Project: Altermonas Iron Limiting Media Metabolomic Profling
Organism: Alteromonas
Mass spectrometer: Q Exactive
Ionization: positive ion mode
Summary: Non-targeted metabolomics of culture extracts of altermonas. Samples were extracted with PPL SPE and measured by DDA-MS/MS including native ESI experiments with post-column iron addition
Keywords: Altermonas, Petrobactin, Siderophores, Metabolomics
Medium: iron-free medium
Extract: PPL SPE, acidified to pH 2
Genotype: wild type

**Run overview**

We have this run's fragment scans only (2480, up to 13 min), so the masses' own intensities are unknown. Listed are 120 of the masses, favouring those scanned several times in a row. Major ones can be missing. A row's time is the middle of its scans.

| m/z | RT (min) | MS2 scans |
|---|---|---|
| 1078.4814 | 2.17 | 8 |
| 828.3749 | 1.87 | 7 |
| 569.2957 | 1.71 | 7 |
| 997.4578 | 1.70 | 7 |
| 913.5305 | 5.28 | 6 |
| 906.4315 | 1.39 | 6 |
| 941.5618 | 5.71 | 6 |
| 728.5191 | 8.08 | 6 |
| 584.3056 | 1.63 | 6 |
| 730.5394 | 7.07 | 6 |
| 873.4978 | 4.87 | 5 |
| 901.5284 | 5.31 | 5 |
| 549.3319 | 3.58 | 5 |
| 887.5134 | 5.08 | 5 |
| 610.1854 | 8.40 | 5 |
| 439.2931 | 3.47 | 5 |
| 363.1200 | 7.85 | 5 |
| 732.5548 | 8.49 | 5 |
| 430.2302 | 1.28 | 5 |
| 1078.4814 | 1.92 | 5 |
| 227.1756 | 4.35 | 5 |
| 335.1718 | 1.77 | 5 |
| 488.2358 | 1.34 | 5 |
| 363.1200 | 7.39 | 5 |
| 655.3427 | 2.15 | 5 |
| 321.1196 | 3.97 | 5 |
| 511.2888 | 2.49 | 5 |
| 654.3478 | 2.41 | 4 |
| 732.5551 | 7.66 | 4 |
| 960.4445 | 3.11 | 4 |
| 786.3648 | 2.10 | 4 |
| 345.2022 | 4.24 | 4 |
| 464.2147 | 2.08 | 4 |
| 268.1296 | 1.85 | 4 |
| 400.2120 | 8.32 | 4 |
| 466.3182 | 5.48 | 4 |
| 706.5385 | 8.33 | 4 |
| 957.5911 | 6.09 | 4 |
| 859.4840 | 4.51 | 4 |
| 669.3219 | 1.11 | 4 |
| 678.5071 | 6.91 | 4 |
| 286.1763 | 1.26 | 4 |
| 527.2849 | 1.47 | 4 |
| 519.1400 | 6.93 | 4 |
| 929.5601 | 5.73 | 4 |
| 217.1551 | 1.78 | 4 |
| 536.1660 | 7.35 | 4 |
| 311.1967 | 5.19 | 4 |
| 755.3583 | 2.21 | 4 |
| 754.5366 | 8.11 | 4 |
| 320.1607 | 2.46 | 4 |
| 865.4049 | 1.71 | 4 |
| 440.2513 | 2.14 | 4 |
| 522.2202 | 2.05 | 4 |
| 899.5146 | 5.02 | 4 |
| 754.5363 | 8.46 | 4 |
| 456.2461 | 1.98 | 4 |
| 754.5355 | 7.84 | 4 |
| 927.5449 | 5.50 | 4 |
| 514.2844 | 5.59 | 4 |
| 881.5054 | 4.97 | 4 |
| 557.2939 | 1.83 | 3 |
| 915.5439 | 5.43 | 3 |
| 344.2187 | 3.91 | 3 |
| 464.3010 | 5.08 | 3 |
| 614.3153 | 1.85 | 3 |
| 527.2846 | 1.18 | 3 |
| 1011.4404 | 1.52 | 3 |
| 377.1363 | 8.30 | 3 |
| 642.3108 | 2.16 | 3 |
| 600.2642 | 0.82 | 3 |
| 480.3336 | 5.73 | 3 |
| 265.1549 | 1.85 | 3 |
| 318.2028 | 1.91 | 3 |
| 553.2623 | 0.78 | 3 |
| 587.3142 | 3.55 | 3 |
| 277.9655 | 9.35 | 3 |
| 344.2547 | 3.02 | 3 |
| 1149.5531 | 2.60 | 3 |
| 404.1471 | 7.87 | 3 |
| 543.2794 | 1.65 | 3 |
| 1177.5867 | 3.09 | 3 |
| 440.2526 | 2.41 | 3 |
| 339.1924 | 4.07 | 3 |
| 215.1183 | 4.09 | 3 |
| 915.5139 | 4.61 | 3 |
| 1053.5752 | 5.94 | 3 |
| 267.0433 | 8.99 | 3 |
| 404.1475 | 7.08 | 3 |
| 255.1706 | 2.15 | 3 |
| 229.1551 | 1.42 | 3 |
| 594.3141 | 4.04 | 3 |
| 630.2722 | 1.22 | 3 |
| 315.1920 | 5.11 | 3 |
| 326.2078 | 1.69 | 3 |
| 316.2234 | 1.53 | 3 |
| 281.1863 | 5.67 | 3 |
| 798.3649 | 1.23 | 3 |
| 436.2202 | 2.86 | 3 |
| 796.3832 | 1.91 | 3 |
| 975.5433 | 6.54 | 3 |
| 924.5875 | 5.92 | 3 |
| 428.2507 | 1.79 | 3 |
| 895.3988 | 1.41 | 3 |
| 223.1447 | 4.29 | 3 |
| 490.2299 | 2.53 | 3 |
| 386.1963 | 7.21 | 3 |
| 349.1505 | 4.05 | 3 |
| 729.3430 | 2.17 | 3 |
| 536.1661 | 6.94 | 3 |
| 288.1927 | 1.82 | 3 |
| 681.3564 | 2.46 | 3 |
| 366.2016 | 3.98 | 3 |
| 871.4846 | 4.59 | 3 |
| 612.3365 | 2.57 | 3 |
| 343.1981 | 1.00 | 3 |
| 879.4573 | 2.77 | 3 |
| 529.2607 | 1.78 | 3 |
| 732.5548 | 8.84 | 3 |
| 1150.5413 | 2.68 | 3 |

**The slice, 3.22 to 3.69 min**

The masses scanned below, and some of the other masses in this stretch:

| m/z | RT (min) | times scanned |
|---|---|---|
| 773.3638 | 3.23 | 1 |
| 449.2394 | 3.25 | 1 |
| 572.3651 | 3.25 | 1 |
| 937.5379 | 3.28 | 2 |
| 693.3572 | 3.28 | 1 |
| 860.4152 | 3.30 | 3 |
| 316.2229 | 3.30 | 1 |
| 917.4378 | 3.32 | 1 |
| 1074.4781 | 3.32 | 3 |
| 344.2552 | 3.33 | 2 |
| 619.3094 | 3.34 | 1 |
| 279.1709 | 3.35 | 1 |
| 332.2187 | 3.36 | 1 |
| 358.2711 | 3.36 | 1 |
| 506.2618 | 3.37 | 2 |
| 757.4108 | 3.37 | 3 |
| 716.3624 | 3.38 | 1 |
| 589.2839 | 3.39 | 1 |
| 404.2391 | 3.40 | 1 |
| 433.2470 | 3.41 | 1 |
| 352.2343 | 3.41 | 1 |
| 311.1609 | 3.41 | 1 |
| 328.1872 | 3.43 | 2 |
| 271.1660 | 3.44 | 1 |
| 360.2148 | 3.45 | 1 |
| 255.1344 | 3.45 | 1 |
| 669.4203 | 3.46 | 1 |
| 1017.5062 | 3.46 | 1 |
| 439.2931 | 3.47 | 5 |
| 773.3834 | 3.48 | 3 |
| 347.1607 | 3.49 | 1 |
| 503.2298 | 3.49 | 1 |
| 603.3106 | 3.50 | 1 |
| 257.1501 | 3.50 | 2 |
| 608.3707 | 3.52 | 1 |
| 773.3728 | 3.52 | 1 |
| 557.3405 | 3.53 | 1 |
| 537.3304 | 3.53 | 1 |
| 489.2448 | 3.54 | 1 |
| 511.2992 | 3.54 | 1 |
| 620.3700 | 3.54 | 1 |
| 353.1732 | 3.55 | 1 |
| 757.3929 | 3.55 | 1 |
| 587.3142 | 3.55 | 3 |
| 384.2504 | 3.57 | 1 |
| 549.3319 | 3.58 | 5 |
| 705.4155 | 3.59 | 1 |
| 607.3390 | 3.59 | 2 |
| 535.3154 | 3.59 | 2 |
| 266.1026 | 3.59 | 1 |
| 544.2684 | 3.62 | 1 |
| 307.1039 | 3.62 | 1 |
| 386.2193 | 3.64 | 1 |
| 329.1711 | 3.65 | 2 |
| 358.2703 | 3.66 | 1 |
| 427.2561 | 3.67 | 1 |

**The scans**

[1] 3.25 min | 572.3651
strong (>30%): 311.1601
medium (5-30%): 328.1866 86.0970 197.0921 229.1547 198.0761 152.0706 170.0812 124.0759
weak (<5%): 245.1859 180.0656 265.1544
Low-mass fragments fit 124.0759 C7H10NO+, 86.0970 C5H12N+.

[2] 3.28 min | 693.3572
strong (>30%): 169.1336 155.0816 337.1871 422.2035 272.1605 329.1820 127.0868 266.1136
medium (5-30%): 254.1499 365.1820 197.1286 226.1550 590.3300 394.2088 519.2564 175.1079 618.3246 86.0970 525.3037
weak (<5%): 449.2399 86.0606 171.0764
C31H49N8O10+; most likely C31H48N8O10 as [M+H]+. No structure assigned. Estimated probability 0.77.
Annotated peaks:
86.0970: C5H12N+
127.0868: C6H11N2O+
155.0816: C7H11N2O2+
169.1336: C9H17N2O+
175.1079: C7H15N2O3+
197.1286: C10H17N2O2+
226.1550: C11H20N3O2+
254.1499: C12H20N3O3+
266.1136: C12H16N3O4+
272.1605: C12H22N3O4+
519.2564: C24H35N6O7+
525.3037: C24H41N6O7+
590.3300: C28H44N7O7+
618.3246: C29H44N7O8+ loss of C2H5NO2

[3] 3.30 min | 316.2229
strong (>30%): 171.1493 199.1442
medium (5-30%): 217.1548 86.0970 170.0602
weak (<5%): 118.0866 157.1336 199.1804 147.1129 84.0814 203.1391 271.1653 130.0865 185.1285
Tentatively CC(C)C(N)C(=O)NC(C(=O)NC(C(=O)O)C(C)C)C(C)C or a related isomer (C15H29N3O4, [M+H]+). Estimated probability 0.51.
Chance of each structure for C15H29N3O4 [M+H]+:
CC(C)C(N)C(=O)NC(C(=O)NC(C(=O)O)C(C)C)C(C)C 44%
not listed 56%
Annotated peaks:
86.0970: C5H12N+
118.0866: C5H12NO2+
170.0602: C11H8NO+
171.1493: C9H19N2O+
199.1442: C10H19N2O2+
217.1548: C10H21N2O3+ loss of C5H9NO

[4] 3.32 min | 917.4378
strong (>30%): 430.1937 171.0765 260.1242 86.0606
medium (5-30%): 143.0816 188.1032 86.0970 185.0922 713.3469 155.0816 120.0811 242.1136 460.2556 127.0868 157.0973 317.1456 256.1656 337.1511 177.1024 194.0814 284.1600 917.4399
Low-mass fragments fit 171.0765 C7H11N2O3+, 143.0816 C6H11N2O2+, 127.0868 C6H11N2O+, 120.0811 C8H10N+, 86.0970 C5H12N+, 86.0606 C4H8NO+. Often a marker: 86.0970 (leucine or isoleucine immonium); isomers are possible.

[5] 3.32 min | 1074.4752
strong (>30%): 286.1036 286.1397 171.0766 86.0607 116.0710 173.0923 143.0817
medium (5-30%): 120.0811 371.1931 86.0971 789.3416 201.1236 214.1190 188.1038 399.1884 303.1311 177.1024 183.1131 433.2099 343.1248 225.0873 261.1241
Low-mass fragments fit 173.0923 C7H13N2O3+, 171.0766 C7H11N2O3+, 143.0817 C6H11N2O2+, 120.0811 C8H10N+, 116.0710 C5H10NO2+, 86.0971 C5H12N+, 86.0607 C4H8NO+. Often a marker: 120.0811 (phenylalanine immonium), 86.0971 (leucine or isoleucine immonium); isomers are possible.

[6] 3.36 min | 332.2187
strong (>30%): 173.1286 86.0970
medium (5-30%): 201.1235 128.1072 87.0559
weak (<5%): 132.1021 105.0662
C15H30N3O5+; most likely C15H29N3O5 as [M+H]+. No structure assigned. Estimated probability 1.00.
Chance of each structure for C15H29N3O5 [M+H]+:
Ser-Ile-Ile, CCC(C)C(NC(=O)C(NC(=O)C(N)CO)C(C)CC)C(=O)O 16%
Ser-Ile-Leu, CCC(C)C(NC(=O)C(N)CO)C(=O)NC(CC(C)C)C(=O)O 10%
Ser-Leu-Leu, CC(C)CC(NC(=O)C(CC(C)C)NC(=O)C(N)CO)C(=O)O 4%
Ser-Leu-Ile, CCC(C)C(NC(=O)C(CC(C)C)NC(=O)C(N)CO)C(=O)O 4%
not listed 66%
Annotated peaks:
86.0970: C5H12N+
87.0559: C3H7N2O+
128.1072: C7H14NO+
132.1021: C6H14NO2+
173.1286: C8H17N2O2+
201.1235: C9H17N2O3+

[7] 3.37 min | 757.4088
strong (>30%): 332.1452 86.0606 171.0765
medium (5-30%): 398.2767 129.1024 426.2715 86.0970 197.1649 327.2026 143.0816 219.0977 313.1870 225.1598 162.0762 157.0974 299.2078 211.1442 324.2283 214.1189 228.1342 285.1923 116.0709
Low-mass fragments fit 171.0765 C7H11N2O3+, 157.0974 C7H13N2O2+, 143.0816 C6H11N2O2+, 129.1024 C6H13N2O+, 116.0709 C5H10NO2+, 86.0970 C5H12N+, 86.0606 C4H8NO+. Often a marker: 86.0970 (leucine or isoleucine immonium); isomers are possible. Candidate ion formulas, none certain: C32H61N4O16+, score 0.09.

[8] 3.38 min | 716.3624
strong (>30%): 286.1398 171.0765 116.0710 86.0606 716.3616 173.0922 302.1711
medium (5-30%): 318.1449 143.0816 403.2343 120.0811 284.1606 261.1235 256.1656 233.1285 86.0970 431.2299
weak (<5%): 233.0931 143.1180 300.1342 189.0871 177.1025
C34H50N7O10+; most likely C34H49N7O10 as [M+H]+. No structure assigned. Estimated probability 0.86.
Annotated peaks:
86.0606: C4H8NO+
86.0970: C5H12N+
116.0710: C5H10NO2+
120.0811: C8H10N+
143.0816: C6H11N2O2+
171.0765: C7H11N2O3+
173.0922: C7H13N2O3+
233.0931: C12H13N2O3+
233.1285: C13H17N2O2+
256.1656: C12H22N3O3+
261.1235: C14H17N2O3+
284.1606: C13H22N3O4+
286.1398: C12H20N3O5+
302.1711: C13H24N3O5+
716.3616: C34H50N7O10+ (precursor)

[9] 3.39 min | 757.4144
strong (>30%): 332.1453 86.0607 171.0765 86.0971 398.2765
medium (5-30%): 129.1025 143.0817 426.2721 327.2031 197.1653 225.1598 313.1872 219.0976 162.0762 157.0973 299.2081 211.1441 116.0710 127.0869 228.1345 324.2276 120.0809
Low-mass fragments fit 171.0765 C7H11N2O3+, 143.0817 C6H11N2O2+, 129.1025 C6H13N2O+, 127.0869 C6H11N2O+, 120.0809 C8H10N+, 116.0710 C5H10NO2+, 86.0971 C5H12N+, 86.0607 C4H8NO+. Often a marker: 86.0971 (leucine or isoleucine immonium); isomers are possible.

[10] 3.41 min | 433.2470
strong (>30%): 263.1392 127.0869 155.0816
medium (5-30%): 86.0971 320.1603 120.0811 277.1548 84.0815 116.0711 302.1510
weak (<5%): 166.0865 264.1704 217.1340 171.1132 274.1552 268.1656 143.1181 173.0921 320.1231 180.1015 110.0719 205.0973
Low-mass fragments fit 127.0869 C6H11N2O+, 120.0811 C8H10N+, 116.0711 C5H10NO2+, 86.0971 C5H12N+, 84.0815 C5H10N+. Often a marker: 120.0811 (phenylalanine immonium), 86.0971 (leucine or isoleucine immonium); isomers are possible. Candidate ion formulas, none certain: C22H33N4O5+, score 0.08.

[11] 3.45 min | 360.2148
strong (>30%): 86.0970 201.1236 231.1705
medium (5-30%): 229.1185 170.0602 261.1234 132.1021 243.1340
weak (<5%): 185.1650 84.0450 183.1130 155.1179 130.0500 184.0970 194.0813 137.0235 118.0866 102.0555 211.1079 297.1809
Candidate ion formulas, none certain: C16H30N3O6+, score 0.64. If right, neutral C16H29N3O6, [M+H]+. Under C16H30N3O6+: peaks explained: 261.1234 C14H17N2O3+, 243.1340 C11H19N2O4+, 231.1705 C11H23N2O3+, 229.1185 C10H17N2O4+, 201.1236 C9H17N2O3+, 185.1650 C10H21N2O+, 183.1130 C9H15N2O2+, 170.0602 C11H8NO+, 132.1021 C6H14NO2+, 86.0970 C5H12N+, 84.0450 C4H6NO+. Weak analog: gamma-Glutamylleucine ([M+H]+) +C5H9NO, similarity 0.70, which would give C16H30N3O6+.

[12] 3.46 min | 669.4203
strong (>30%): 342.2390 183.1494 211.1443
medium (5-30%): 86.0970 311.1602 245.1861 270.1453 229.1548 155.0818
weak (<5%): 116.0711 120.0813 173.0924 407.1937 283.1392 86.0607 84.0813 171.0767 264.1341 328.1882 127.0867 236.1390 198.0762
Low-mass fragments fit 155.0818 C7H11N2O2+, 86.0970 C5H12N+. Often a marker: 86.0970 (leucine or isoleucine immonium); isomers are possible.

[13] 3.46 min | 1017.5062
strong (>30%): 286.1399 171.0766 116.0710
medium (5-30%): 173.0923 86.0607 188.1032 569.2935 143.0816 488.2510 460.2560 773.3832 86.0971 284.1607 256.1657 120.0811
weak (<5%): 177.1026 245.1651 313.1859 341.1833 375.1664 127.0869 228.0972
Low-mass fragments fit 173.0923 C7H13N2O3+, 171.0766 C7H11N2O3+, 143.0816 C6H11N2O2+, 120.0811 C8H10N+, 116.0710 C5H10NO2+, 86.0971 C5H12N+, 86.0607 C4H8NO+.

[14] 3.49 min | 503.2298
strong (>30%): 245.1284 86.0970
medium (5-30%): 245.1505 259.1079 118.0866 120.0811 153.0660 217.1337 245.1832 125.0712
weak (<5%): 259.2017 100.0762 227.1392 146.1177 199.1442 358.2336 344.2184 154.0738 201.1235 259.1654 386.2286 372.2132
Low-mass fragments fit 125.0712 C6H9N2O+, 120.0811 C8H10N+, 118.0866 C5H12NO2+, 86.0970 C5H12N+. Often a marker: 120.0811 (phenylalanine immonium), 86.0970 (leucine or isoleucine immonium); isomers are possible.

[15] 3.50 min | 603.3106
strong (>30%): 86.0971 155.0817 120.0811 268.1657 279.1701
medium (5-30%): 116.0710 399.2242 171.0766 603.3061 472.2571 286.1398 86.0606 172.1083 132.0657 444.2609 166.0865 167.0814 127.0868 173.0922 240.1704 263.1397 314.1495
C29H43N6O8+; most likely C29H42N6O8 as [M+H]+. No structure assigned. A better scan would help confirm this. Estimated probability 0.85.
Annotated peaks:
86.0606: C4H8NO+
86.0971: C5H12N+
116.0710: C5H10NO2+
120.0811: C8H10N+
127.0868: C6H11N2O+
132.0657: C5H10NO3+
155.0817: C7H11N2O2+
166.0865: C9H12NO2+
167.0814: C8H11N2O2+
171.0766: C7H11N2O3+
172.1083: C7H14N3O2+
173.0922: C7H13N2O3+
240.1704: C12H22N3O2+
263.1397: C14H19N2O3+
268.1657: C13H22N3O3+
279.1701: C15H23N2O3+
286.1398: C12H20N3O5+
314.1495: C17H20N3O3+
399.2242: C18H31N4O6+
472.2571: C24H34N5O5+

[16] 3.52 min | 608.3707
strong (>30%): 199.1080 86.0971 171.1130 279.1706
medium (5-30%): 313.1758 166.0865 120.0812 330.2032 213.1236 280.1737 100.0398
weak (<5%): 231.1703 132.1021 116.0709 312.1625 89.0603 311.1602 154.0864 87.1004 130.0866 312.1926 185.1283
Low-mass fragments fit 120.0812 C8H10N+, 100.0398 C4H6NO2+, 86.0971 C5H12N+. Often a marker: 86.0971 (leucine or isoleucine immonium); isomers are possible. Candidate ion formulas, none certain: C35H50N3O6+, score 0.08.

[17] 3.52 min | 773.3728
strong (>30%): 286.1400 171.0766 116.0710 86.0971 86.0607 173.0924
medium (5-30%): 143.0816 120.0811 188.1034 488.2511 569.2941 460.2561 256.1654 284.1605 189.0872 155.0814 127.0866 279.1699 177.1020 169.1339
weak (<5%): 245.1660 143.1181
Low-mass fragments fit 173.0924 C7H13N2O3+, 171.0766 C7H11N2O3+, 169.1339 C9H17N2O+, 143.0816 C6H11N2O2+, 120.0811 C8H10N+, 116.0710 C5H10NO2+, 86.0971 C5H12N+, 86.0607 C4H8NO+. Often a marker: 120.0811 (phenylalanine immonium), 86.0971 (leucine or isoleucine immonium); isomers are possible.

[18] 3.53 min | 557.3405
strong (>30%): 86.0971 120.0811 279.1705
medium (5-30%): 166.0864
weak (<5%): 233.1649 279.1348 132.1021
Low-mass fragments fit 120.0811 C8H10N+, 86.0971 C5H12N+. Often a marker: 120.0811 (phenylalanine immonium), 86.0971 (leucine or isoleucine immonium); isomers are possible.

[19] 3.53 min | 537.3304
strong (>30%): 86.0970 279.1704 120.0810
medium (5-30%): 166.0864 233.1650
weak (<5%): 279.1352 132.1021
Low-mass fragments fit 120.0810 C8H10N+, 86.0970 C5H12N+. Often a marker: 120.0810 (phenylalanine immonium), 86.0970 (leucine or isoleucine immonium); isomers are possible.

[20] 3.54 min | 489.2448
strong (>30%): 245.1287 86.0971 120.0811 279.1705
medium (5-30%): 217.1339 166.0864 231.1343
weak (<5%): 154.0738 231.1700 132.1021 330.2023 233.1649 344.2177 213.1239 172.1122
The ion at 245.1287 would be the monomer if this is a proton-bound dimer. Low-mass fragments fit 120.0811 C8H10N+, 86.0971 C5H12N+. Often a marker: 120.0811 (phenylalanine immonium), 86.0971 (leucine or isoleucine immonium); isomers are possible. Candidate ion formulas, none certain: C22H37N2O10+, score 0.33.

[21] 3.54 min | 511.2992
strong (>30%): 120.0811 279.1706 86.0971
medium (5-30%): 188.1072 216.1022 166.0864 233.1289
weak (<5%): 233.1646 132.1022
Low-mass fragments fit 120.0811 C8H10N+, 86.0971 C5H12N+. Often a marker: 120.0811 (phenylalanine immonium), 86.0971 (leucine or isoleucine immonium); isomers are possible. Candidate ion formulas, none certain: C26H43N2O8+, score 0.10.

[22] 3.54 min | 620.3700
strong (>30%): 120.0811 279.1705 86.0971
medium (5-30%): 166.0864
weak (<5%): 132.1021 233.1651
Tentative composition C31H50N5O8+. A better scan would help confirm this. Estimated probability 0.76.
Annotated peaks:
86.0971: C5H12N+
120.0811: C8H10N+
132.1021: C6H14NO2+
166.0864: C9H12NO2+
233.1651: C14H21N2O+
279.1705: C15H23N2O3+

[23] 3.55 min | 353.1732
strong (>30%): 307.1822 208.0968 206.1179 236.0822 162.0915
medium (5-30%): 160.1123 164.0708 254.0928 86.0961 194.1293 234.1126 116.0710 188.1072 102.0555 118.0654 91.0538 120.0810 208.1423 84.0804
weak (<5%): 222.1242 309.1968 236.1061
Probably not a sample metabolite as such: calcium adduct ion, CaC14H30N2O4Na+. Estimated probability 0.52.

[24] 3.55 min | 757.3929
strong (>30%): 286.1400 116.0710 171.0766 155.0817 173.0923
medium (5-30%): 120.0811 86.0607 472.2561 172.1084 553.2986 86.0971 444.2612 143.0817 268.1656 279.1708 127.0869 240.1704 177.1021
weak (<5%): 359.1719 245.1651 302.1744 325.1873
Low-mass fragments fit 173.0923 C7H13N2O3+, 171.0766 C7H11N2O3+, 143.0817 C6H11N2O2+, 127.0869 C6H11N2O+, 120.0811 C8H10N+, 116.0710 C5H10NO2+, 86.0971 C5H12N+, 86.0607 C4H8NO+. Often a marker: 120.0811 (phenylalanine immonium), 86.0971 (leucine or isoleucine immonium); isomers are possible.

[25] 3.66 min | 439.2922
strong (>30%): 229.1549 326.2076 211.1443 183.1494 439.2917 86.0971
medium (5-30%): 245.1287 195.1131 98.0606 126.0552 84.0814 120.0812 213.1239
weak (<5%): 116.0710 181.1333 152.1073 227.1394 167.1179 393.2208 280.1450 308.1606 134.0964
C22H39N4O5+; most likely C22H38N4O5 as [M+H]+. No structure assigned. A better scan would help confirm this. Estimated probability 0.83.
Annotated peaks:
84.0814: C5H10N+
86.0971: C5H12N+
98.0606: C5H8NO+
116.0710: C5H10NO2+
120.0812: C8H10N+
126.0552: C6H8NO2+
152.1073: C9H14NO+
167.1179: C9H15N2O+
181.1333: C10H17N2O+
183.1494: C10H19N2O+
195.1131: C10H15N2O2+
211.1443: C11H19N2O2+
213.1239: C10H17N2O3+
227.1394: C11H19N2O3+
229.1549: C11H21N2O3+
326.2076: C16H28N3O4+
439.2917: C22H39N4O5+ (precursor)

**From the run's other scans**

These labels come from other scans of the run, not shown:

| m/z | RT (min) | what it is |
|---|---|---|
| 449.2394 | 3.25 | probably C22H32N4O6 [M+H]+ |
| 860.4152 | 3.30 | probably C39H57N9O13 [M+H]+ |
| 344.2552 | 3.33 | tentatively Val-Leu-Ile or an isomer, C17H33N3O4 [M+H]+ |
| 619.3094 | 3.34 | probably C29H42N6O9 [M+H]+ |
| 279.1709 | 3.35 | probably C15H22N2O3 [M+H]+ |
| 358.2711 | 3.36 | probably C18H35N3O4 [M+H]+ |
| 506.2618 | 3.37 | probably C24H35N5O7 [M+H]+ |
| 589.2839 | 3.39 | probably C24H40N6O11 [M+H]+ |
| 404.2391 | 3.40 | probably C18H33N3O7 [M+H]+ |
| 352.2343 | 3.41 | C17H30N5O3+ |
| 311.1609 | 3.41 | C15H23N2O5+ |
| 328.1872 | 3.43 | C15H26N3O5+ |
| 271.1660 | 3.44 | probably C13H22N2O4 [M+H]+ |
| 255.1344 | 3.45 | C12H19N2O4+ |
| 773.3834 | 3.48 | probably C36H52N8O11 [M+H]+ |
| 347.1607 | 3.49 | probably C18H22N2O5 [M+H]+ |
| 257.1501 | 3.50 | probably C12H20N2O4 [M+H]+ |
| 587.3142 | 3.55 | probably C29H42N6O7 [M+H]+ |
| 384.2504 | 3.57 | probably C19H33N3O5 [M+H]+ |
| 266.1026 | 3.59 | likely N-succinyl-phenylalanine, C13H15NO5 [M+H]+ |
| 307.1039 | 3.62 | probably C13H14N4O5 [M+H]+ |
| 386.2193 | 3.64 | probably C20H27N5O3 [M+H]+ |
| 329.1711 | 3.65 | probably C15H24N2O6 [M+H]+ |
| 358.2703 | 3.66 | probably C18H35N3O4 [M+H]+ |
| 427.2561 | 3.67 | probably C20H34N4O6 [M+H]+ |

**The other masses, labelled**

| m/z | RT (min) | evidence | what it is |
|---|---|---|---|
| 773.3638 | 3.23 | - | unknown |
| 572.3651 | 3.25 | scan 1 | unknown |
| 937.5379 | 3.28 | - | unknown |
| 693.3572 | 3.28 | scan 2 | probably C31H48N8O10 [M+H]+ |
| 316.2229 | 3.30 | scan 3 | tentatively CC(C)C(N)C(=O)NC(C(=O)NC(C(=O)O)C(C)C)C(C)C or an isomer, C15H29N3O4 [M+H]+ |
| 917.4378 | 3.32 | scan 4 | unknown |
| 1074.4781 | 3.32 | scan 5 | unknown |
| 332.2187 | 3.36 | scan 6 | probably C15H29N3O5 [M+H]+ |
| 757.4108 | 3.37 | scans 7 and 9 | unknown |
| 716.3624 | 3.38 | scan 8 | probably C34H49N7O10 [M+H]+ |
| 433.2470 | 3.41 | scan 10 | unknown |
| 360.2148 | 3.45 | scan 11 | unknown |
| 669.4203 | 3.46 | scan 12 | unknown |
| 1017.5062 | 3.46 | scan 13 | unknown |
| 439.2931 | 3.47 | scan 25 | probably C22H38N4O5 [M+H]+ |
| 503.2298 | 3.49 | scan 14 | unknown |
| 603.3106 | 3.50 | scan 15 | probably C29H42N6O8 [M+H]+ |
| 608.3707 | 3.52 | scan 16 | unknown |
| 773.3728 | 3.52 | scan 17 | unknown |
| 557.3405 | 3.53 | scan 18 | unknown |
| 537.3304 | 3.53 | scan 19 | unknown |
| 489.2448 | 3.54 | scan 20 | unknown |
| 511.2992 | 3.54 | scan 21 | unknown |
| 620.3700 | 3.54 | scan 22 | tentatively C31H50N5O8+ |
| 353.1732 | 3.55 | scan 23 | probably a calcium adduct ion |
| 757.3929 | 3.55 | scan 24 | unknown |
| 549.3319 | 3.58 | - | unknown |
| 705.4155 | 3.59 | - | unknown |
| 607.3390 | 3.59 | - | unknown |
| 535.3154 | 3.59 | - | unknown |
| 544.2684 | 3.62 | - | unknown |